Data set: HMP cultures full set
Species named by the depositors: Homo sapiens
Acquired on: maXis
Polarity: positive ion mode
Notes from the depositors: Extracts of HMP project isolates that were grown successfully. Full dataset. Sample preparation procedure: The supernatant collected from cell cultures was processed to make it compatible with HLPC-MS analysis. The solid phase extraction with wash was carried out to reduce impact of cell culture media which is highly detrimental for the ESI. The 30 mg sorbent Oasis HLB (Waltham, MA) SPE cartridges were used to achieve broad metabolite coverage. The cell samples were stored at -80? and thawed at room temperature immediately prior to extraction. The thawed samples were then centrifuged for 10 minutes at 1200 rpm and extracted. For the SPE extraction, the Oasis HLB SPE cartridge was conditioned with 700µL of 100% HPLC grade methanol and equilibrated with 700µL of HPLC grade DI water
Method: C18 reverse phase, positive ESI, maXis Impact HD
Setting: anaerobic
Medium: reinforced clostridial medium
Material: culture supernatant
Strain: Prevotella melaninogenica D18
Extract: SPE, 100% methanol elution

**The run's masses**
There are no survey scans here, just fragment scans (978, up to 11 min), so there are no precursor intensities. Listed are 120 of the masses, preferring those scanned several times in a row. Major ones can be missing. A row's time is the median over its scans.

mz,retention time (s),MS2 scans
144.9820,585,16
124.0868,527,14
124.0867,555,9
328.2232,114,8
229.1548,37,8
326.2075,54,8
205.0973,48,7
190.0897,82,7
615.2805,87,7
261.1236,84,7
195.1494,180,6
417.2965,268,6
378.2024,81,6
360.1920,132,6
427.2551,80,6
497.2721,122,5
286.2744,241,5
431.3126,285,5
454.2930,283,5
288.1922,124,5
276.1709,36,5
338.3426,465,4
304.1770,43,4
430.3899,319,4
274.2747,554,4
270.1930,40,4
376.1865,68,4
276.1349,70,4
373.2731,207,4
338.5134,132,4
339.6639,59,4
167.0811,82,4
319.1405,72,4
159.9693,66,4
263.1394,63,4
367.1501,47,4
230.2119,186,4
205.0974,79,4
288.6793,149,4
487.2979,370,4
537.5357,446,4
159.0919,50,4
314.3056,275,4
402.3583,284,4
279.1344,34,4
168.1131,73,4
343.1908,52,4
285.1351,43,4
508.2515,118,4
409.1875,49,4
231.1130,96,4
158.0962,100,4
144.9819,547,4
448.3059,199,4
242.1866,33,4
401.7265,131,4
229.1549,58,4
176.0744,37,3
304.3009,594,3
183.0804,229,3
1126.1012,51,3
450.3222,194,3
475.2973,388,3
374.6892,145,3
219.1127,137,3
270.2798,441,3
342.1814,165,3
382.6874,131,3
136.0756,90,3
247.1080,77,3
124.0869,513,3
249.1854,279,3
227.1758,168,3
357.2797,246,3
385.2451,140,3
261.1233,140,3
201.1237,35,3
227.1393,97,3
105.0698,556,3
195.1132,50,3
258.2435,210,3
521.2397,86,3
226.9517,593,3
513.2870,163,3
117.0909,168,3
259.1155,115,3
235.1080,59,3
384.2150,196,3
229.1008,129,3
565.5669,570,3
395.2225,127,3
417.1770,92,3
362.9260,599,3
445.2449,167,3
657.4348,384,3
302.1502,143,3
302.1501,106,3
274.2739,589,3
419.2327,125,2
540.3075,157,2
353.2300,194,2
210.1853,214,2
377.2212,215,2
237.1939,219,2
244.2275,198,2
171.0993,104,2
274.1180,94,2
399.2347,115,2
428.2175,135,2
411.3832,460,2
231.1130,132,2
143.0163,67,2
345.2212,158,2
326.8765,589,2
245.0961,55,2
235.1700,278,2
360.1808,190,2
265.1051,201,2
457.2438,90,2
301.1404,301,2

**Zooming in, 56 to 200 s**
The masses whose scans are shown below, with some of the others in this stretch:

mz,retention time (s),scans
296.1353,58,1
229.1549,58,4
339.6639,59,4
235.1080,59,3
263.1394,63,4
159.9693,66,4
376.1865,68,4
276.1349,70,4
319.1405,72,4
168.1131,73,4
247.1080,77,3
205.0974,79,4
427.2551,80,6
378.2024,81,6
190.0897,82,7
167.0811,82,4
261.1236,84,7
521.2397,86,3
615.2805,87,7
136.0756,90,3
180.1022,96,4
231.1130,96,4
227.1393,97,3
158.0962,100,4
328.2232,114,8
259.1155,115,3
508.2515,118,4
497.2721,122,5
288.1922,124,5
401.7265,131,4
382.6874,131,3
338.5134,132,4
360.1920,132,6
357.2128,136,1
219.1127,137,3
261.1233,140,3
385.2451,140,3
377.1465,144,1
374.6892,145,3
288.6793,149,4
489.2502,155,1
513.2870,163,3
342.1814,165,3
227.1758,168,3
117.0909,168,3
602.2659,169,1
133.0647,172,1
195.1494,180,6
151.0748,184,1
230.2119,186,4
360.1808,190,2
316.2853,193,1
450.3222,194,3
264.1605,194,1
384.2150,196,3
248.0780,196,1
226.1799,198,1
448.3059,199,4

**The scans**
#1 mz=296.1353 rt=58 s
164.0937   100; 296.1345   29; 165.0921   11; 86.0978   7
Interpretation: [M+H]+ of C12H17N5O4; a weak lead is N6,N6-Dimethyladenosine, CN(C)c1ncnc2c1ncn2C1OC(CO)C(O)C1O or something close to it. (p = 0.63). Likely class: Purine nucleosides.
Assigned peaks: 296.1345 = precursor; 164.0937 = C7H10N5+; 86.0978 = C5H12N+

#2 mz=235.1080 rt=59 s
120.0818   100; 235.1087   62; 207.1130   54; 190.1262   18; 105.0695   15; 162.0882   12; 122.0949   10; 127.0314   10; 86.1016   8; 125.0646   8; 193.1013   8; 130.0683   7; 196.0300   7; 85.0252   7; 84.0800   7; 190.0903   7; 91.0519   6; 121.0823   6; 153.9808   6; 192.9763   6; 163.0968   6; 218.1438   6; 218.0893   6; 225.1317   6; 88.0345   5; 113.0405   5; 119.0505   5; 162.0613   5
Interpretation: Likely formula C12H14N2O3 ([M+H]+, ion C12H15N2O3+). (p = 0.88).
Assigned peaks: 235.1087 = precursor; 207.1130 = C11H15N2O2+; 120.0818 = C8H10N+; 119.0505 = C8H7O+; 105.0695 = C8H9+; 84.0800 = C5H10N+
Candidates, with the chance of each: CYCLO(-PHE-SER), O=C1NC(Cc2ccccc2)C(=O)NC1CO as [M+H]+, p=10%; Ser-phe, NC(CO)C(=O)NC(Cc1ccccc1)C(=O)O as [M+H-H2O]+, p=5%; not listed, p=85%

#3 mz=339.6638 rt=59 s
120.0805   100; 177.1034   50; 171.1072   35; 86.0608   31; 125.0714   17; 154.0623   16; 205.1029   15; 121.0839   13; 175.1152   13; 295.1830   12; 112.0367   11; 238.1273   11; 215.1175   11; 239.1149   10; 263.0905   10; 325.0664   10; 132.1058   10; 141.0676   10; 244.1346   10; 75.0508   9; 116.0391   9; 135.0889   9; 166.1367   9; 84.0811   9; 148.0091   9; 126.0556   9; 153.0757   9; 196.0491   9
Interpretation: By mass alone: 120.0805 C8H10N+, 86.0608 C4H8NO+, 84.0811 C5H10N+. Commonly read as 120.0805 (phenylalanine immonium), though other structures fit.

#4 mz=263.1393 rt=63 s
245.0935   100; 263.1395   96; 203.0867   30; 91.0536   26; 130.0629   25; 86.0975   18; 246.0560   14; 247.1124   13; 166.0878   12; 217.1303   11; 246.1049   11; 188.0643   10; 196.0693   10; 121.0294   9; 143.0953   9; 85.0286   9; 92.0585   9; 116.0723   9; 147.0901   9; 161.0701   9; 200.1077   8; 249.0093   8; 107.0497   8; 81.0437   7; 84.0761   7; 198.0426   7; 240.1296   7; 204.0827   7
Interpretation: Tentative composition C14H19N2O3+. A better scan would help confirm this.

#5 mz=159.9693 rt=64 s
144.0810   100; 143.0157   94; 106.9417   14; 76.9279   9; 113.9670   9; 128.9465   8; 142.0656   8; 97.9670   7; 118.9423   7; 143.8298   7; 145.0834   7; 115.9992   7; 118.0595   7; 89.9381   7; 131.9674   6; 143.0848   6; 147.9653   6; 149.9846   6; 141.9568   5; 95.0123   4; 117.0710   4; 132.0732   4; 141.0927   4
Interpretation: Tentative composition C4H2NO4S+. The call may need more than this one scan. Much of the strong signal is not assigned to this ion.

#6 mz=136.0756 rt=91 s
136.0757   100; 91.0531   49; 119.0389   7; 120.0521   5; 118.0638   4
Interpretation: Ion formula C8H10NO+; adduct and structure open. (p = 1.00). Likely class: Benzene and substituted derivatives. May be an in-source fragment.
Assigned peaks: 136.0757 = precursor; 91.0531 = C7H7+

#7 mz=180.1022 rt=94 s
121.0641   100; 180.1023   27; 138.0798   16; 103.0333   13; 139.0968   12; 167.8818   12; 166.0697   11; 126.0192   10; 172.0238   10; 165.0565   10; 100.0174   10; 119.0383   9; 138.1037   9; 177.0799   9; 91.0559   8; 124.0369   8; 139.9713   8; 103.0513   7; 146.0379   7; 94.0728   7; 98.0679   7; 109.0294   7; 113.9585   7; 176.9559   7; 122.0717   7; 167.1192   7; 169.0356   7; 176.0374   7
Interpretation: Ion formula C10H14NO2+; adduct and structure open. (p = 0.97).
Assigned peaks: 180.1023 = precursor; 121.0641 = C8H9O+; 109.0294 = C6H5O2+

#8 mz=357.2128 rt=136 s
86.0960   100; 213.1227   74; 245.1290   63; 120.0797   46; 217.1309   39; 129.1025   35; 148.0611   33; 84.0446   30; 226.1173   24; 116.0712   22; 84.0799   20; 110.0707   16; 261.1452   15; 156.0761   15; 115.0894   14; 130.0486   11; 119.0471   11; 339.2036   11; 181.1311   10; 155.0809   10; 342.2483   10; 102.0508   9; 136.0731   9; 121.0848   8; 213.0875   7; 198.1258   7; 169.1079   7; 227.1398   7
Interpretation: Likely formula C16H28N4O5 ([M+H]+, ion C16H29N4O5+). (p = 0.92).
Assigned peaks: 339.2036 = C16H27N4O4+; 261.1452 = C11H21N2O5+; 245.1290 = C14H17N2O2+; 227.1398 = C11H19N2O3+; 226.1173 = C10H16N3O3+; 213.1227 = C10H17N2O3+; 213.0875 = C9H13N2O4+; 181.1311 = C5H17N4O3+; 169.1079 = C7H13N4O+; 156.0761 = C6H10N3O2+; 155.0809 = C7H11N2O2+; 148.0611 = C5H10NO4+; 129.1025 = C6H13N2O+; 120.0797 = C8H10N+; 119.0471 = C6H5N3+•; 116.0712 = C5H10NO2+; 110.0707 = C5H8N3+; 86.0960 = C5H12N+; 84.0799 = C5H10N+; 84.0446 = C4H6NO+

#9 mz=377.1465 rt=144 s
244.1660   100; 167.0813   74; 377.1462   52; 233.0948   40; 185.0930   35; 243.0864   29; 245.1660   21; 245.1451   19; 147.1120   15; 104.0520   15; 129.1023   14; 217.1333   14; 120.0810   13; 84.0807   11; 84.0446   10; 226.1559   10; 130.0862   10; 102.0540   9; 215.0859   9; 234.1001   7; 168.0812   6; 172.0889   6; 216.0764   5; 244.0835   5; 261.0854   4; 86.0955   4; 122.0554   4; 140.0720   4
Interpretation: Tentative composition C17H21N4O6+. A better scan would help confirm this. (p = 0.85).
Assigned peaks: 377.1462 = precursor; 261.0854 = C13H13N2O4+; 245.1660 = C15H21N2O+; 244.0835 = C10H14NO6+; 233.0948 = C15H11N3+•; 217.1333 = C13H17N2O+; 216.0764 = C11H10N3O2+; 185.0930 = C8H13N2O3+; 168.0812 = C12H10N+; 167.0813 = C8H11N2O2+; 147.1120 = C6H15N2O2+; 140.0720 = C7H10NO2+; 130.0862 = C6H12NO2+; 129.1023 = C6H13N2O+; 120.0810 = C8H10N+; 86.0955 = C5H12N+; 84.0807 = C5H10N+; 84.0446 = C4H6NO+

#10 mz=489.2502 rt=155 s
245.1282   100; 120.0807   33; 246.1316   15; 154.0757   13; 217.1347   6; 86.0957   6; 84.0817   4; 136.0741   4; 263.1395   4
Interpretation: Ion formula C28H33N4O4+; adduct and structure open. (p = 1.00).
Assigned peaks: 263.1395 = C14H19N2O3+; 245.1282 = C14H17N2O2+; 217.1347 = C13H17N2O+; 120.0807 = C8H10N+; 86.0957 = C5H12N+; 84.0817 = C5H10N+

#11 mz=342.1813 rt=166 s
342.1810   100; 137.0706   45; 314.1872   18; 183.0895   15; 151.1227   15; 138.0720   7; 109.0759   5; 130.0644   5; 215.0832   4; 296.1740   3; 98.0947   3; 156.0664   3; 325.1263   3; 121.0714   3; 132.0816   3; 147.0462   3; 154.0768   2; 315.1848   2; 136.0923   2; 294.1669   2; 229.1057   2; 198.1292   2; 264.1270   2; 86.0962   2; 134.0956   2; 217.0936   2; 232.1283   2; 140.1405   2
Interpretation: Tentative composition C19H24N3O3+. (p = 0.63).
Assigned peaks: 342.1810 = precursor; 314.1872 = C18H24N3O2+; 296.1740 = C18H22N3O+; 215.0832 = C12H11N2O2+; 198.1292 = C14H16N+; 183.0895 = C9H13NO3+•; 156.0664 = C7H10NO3+; 151.1227 = C9H15N2+; 137.0706 = C7H9N2O+; 134.0956 = C9H12N+; 132.0816 = C9H10N+; 130.0644 = C9H8N+; 109.0759 = C6H9N2+; 86.0962 = C5H12N+

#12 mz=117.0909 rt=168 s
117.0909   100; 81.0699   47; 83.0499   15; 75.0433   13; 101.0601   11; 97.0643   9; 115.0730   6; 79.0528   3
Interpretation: Likely formula C6H12O2 ([M+H]+, ion C6H13O2+). (p = 0.87).
Assigned peaks: 117.0909 = precursor; 101.0601 = C5H9O2+; 83.0499 = C5H7O+; 81.0699 = C6H9+; 75.0433 = C3H7O2+
Candidates for C6H12O2 [M+H]+, with the chance of each: CCC(C)CC(=O)O, p=23%; hexanoate, CCCCCC(=O)O, p=14%; Methyl isovalerate, COC(=O)CC(C)C, p=14%; 4-Methylvaleric acid, CC(C)CCC(=O)O, p=12%; 2-Methylvaleric Acid, CCCC(C)C(=O)O, p=6%; not listed, p=31%

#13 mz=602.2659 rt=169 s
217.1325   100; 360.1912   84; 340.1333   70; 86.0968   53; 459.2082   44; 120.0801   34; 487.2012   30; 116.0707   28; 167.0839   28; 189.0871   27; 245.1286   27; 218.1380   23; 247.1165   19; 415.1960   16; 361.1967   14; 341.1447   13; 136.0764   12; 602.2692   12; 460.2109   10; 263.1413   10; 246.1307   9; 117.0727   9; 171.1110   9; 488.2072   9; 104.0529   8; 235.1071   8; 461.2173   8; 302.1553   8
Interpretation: Likely formula C29H39N5O7S ([M+H]+, ion C29H40N5O7S+). (p = 0.95).
Assigned peaks: 602.2692 = precursor; 461.2173 = C26H29N4O4+; 340.1333 = C15H22N3O4S+; 245.1286 = C14H17N2O2+; 235.1071 = C12H15N2O3+; 189.0871 = C7H13N2O4+; 136.0764 = C8H10NO+; 120.0801 = C8H10N+; 116.0707 = C5H10NO2+; 104.0529 = C4H10NS+; 86.0968 = C5H12N+
Candidates for C29H39N5O7S [M+H]+, with the chance of each: CSCCC(NC(=O)C1CCC(=O)N1)C(=O)N1CCCC1C(=O)NC(Cc1ccccc1)C(=O)N1CCCC1C(=O)O (in silico), p=21%; not listed, p=79%

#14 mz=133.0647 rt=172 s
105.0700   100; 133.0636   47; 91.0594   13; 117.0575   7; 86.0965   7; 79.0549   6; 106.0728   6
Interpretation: Tentative composition C9H9O+. This ion alone may not settle the call. (p = 0.79).
Assigned peaks: 133.0636 = precursor; 105.0700 = C8H9+; 79.0549 = C6H7+

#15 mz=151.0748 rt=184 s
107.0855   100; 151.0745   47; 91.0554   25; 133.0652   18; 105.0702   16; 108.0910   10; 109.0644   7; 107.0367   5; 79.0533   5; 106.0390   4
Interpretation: Ion formula C9H11O2+; adduct and structure open. (p = 1.00). Likely class: Benzene and substituted derivatives.
Assigned peaks: 151.0745 = precursor; 133.0652 = C9H9O+; 109.0644 = C7H9O+; 107.0855 = C8H11+; 105.0702 = C8H9+; 91.0554 = C7H7+; 79.0533 = C6H7+

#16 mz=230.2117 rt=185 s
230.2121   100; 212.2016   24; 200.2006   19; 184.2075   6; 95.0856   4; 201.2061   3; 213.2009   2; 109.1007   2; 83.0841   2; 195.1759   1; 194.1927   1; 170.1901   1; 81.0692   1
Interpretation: Likely formula C13H27NO2 ([M+H]+, ion C13H28NO2+). (p = 0.87).
Assigned peaks: 230.2121 = precursor; 212.2016 = C13H26NO+; 200.2006 = C12H26NO+; 195.1759 = C13H23O+; 184.2075 = C12H26N+; 170.1901 = C11H24N+; 109.1007 = C8H13+; 95.0856 = C7H11+; 81.0692 = C6H9+
Candidates for C13H27NO2 [M+H]+, with the chance of each: CCCCCCCCCCC(=O)C(N)CO (in silico), p=14%; not listed, p=86%

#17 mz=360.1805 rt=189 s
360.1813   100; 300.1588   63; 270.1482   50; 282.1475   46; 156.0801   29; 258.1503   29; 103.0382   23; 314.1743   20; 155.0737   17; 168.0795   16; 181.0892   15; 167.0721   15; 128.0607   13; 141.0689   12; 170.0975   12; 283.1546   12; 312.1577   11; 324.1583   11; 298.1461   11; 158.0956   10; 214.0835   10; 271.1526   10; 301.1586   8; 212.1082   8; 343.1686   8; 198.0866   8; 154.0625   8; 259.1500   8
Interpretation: Likely formula C20H25NO5 ([M+H]+, ion C20H26NO5+). (p = 0.91).
Assigned peaks: 360.1813 = precursor; 324.1583 = C20H22NO3+; 314.1743 = C19H24NO3+; 312.1577 = C19H22NO3+; 300.1588 = C18H22NO3+; 298.1461 = C18H20NO3+; 283.1546 = C15H23O5+; 282.1475 = C18H20NO2+; 270.1482 = C17H20NO2+; 258.1503 = C16H20NO2+; 214.0835 = C10H14O5+•; 212.1082 = C14H14NO+; 181.0892 = C13H11N+•; 170.0975 = C12H12N+; 168.0795 = C9H12O3+•; 167.0721 = C12H9N+•; 158.0956 = C11H12N+; 156.0801 = C11H10N+; 155.0737 = C11H9N+•; 154.0625 = C8H10O3+•; 141.0689 = C11H9+; 103.0382 = C4H7O3+

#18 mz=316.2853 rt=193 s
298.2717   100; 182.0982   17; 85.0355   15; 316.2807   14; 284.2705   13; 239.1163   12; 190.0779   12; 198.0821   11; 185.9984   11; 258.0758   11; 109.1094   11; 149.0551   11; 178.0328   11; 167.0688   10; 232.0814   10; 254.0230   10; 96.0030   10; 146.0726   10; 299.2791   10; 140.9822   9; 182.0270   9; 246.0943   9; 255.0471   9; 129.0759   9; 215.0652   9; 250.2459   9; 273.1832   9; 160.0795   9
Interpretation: Ion formula C18H38NO3+; adduct and structure open.

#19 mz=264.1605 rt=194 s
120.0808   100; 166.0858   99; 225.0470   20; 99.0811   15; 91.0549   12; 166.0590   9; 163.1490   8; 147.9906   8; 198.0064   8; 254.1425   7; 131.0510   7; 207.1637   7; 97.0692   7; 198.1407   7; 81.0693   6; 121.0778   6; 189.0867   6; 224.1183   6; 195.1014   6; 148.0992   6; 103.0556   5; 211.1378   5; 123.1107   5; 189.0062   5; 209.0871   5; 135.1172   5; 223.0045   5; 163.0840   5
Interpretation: Likely formula C15H21NO3 ([M+H]+, ion C15H22NO3+). (p = 0.97). Likely class: Carboxylic acids and derivatives.
Assigned peaks: 195.1014 = C11H15O3+; 166.0858 = C9H12NO2+; 163.1490 = C12H19+; 135.1172 = C10H15+; 120.0808 = C8H10N+; 99.0811 = C6H11O+; 91.0549 = C7H7+; 81.0693 = C6H9+
Candidates for C15H21NO3 [M+H]+, with the chance of each: 2-(4-methylpentanoylamino)-3-phenylpropanoic acid, CC(C)CCC(=O)NC(Cc1ccccc1)C(=O)O, p=19%; Phe-C6:0, CCCCCC(=O)NC(Cc1ccccc1)C(=O)O, p=8%; not listed, p=73%

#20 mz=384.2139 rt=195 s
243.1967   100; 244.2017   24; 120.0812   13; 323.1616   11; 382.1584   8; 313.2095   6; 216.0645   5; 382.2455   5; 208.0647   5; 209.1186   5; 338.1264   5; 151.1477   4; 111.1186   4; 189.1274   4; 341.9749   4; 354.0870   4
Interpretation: Level 3: LPE 11:0 | C16H34NO7P | [M+H]+.
Assigned peaks: 323.1616 = C14H28O6P+; 243.1967 = C14H27O3+; 216.0645 = C5H15NO6P+; 209.1186 = C12H17O3+; 189.1274 = C13H17O+; 151.1477 = C11H19+; 120.0812 = C8H10N+

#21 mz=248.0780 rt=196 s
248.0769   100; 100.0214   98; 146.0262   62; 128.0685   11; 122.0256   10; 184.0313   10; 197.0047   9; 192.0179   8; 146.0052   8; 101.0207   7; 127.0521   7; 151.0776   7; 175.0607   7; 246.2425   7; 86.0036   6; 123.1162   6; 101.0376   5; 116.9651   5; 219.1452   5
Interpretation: Formula candidates: C10H18NO2S2+ 0.11.

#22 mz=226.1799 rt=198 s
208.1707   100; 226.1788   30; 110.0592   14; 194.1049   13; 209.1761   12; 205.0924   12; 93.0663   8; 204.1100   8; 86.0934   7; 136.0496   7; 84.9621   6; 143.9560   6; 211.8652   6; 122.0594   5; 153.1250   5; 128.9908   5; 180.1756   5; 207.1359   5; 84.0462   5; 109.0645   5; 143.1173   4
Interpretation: Ion formula C13H24NO2+; adduct and structure open. (p = 0.97).
Assigned peaks: 226.1788 = precursor; 208.1707 = C13H22NO+; 180.1756 = C12H22N+; 122.0594 = C7H8NO+; 110.0592 = C6H8NO+; 109.0645 = C7H9O+

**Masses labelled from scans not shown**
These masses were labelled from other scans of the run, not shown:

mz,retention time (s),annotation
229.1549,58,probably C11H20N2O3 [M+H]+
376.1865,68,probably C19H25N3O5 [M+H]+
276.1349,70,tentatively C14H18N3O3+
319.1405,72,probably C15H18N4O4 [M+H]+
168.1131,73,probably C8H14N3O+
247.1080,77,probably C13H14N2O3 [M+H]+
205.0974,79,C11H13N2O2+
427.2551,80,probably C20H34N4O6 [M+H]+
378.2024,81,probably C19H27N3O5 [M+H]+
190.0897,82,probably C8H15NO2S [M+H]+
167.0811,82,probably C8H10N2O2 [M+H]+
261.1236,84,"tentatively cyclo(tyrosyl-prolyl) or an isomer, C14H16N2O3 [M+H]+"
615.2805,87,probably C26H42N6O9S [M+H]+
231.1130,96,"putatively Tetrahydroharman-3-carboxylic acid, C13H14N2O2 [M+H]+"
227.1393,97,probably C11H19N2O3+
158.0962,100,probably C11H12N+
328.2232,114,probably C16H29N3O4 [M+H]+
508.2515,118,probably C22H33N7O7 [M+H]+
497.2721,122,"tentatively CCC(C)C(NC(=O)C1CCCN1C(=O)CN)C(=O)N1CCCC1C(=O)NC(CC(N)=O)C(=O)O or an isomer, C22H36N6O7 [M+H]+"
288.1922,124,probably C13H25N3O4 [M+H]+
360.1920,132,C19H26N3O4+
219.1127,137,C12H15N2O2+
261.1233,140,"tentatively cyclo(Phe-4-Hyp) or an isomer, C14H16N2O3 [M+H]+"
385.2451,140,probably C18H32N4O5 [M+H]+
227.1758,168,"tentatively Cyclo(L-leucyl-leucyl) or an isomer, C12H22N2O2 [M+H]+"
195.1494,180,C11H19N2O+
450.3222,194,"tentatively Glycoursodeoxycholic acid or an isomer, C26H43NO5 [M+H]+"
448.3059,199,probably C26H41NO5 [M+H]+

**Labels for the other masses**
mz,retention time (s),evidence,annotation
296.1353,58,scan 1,"tentatively N6,N6-Dimethyladenosine or an isomer, C12H17N5O4 [M+H]+"
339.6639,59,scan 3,unknown
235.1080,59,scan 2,probably C12H14N2O3 [M+H]+
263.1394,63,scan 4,tentatively C14H19N2O3+
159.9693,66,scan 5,tentatively C4H2NO4S+ (the spectrum may be mixed)
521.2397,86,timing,probably [2M+H]+ of the molecule that gives 261.1236 (tentatively cyclo(tyrosyl-prolyl) or an isomer)
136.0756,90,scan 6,C8H10NO+
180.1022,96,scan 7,C10H14NO2+
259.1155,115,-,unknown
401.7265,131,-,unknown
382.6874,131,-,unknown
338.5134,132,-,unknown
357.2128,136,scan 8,probably C16H28N4O5 [M+H]+
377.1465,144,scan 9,tentatively C17H21N4O6+
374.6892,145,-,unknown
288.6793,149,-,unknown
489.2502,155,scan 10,C28H33N4O4+
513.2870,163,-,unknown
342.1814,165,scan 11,tentatively C19H24N3O3+
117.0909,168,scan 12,probably C6H12O2 [M+H]+
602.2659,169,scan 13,probably C29H39N5O7S [M+H]+
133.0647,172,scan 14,tentatively C9H9O+
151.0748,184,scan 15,C9H11O2+
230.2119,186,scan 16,probably C13H27NO2 [M+H]+
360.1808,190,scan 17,probably C20H25NO5 [M+H]+
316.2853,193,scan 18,probably C18H38NO3+
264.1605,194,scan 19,probably C15H21NO3 [M+H]+
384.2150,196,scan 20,"LPE 11:0, C16H34NO7P [M+H]+"
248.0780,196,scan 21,unknown
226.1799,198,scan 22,C13H24NO2+

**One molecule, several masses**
- At 84 s, 2 masses probably come from one molecule, tentatively cyclo(tyrosyl-prolyl) or an isomer (C14H16N2O3): 261.1236 [M+H]+ and 521.2397 [2M+H]+.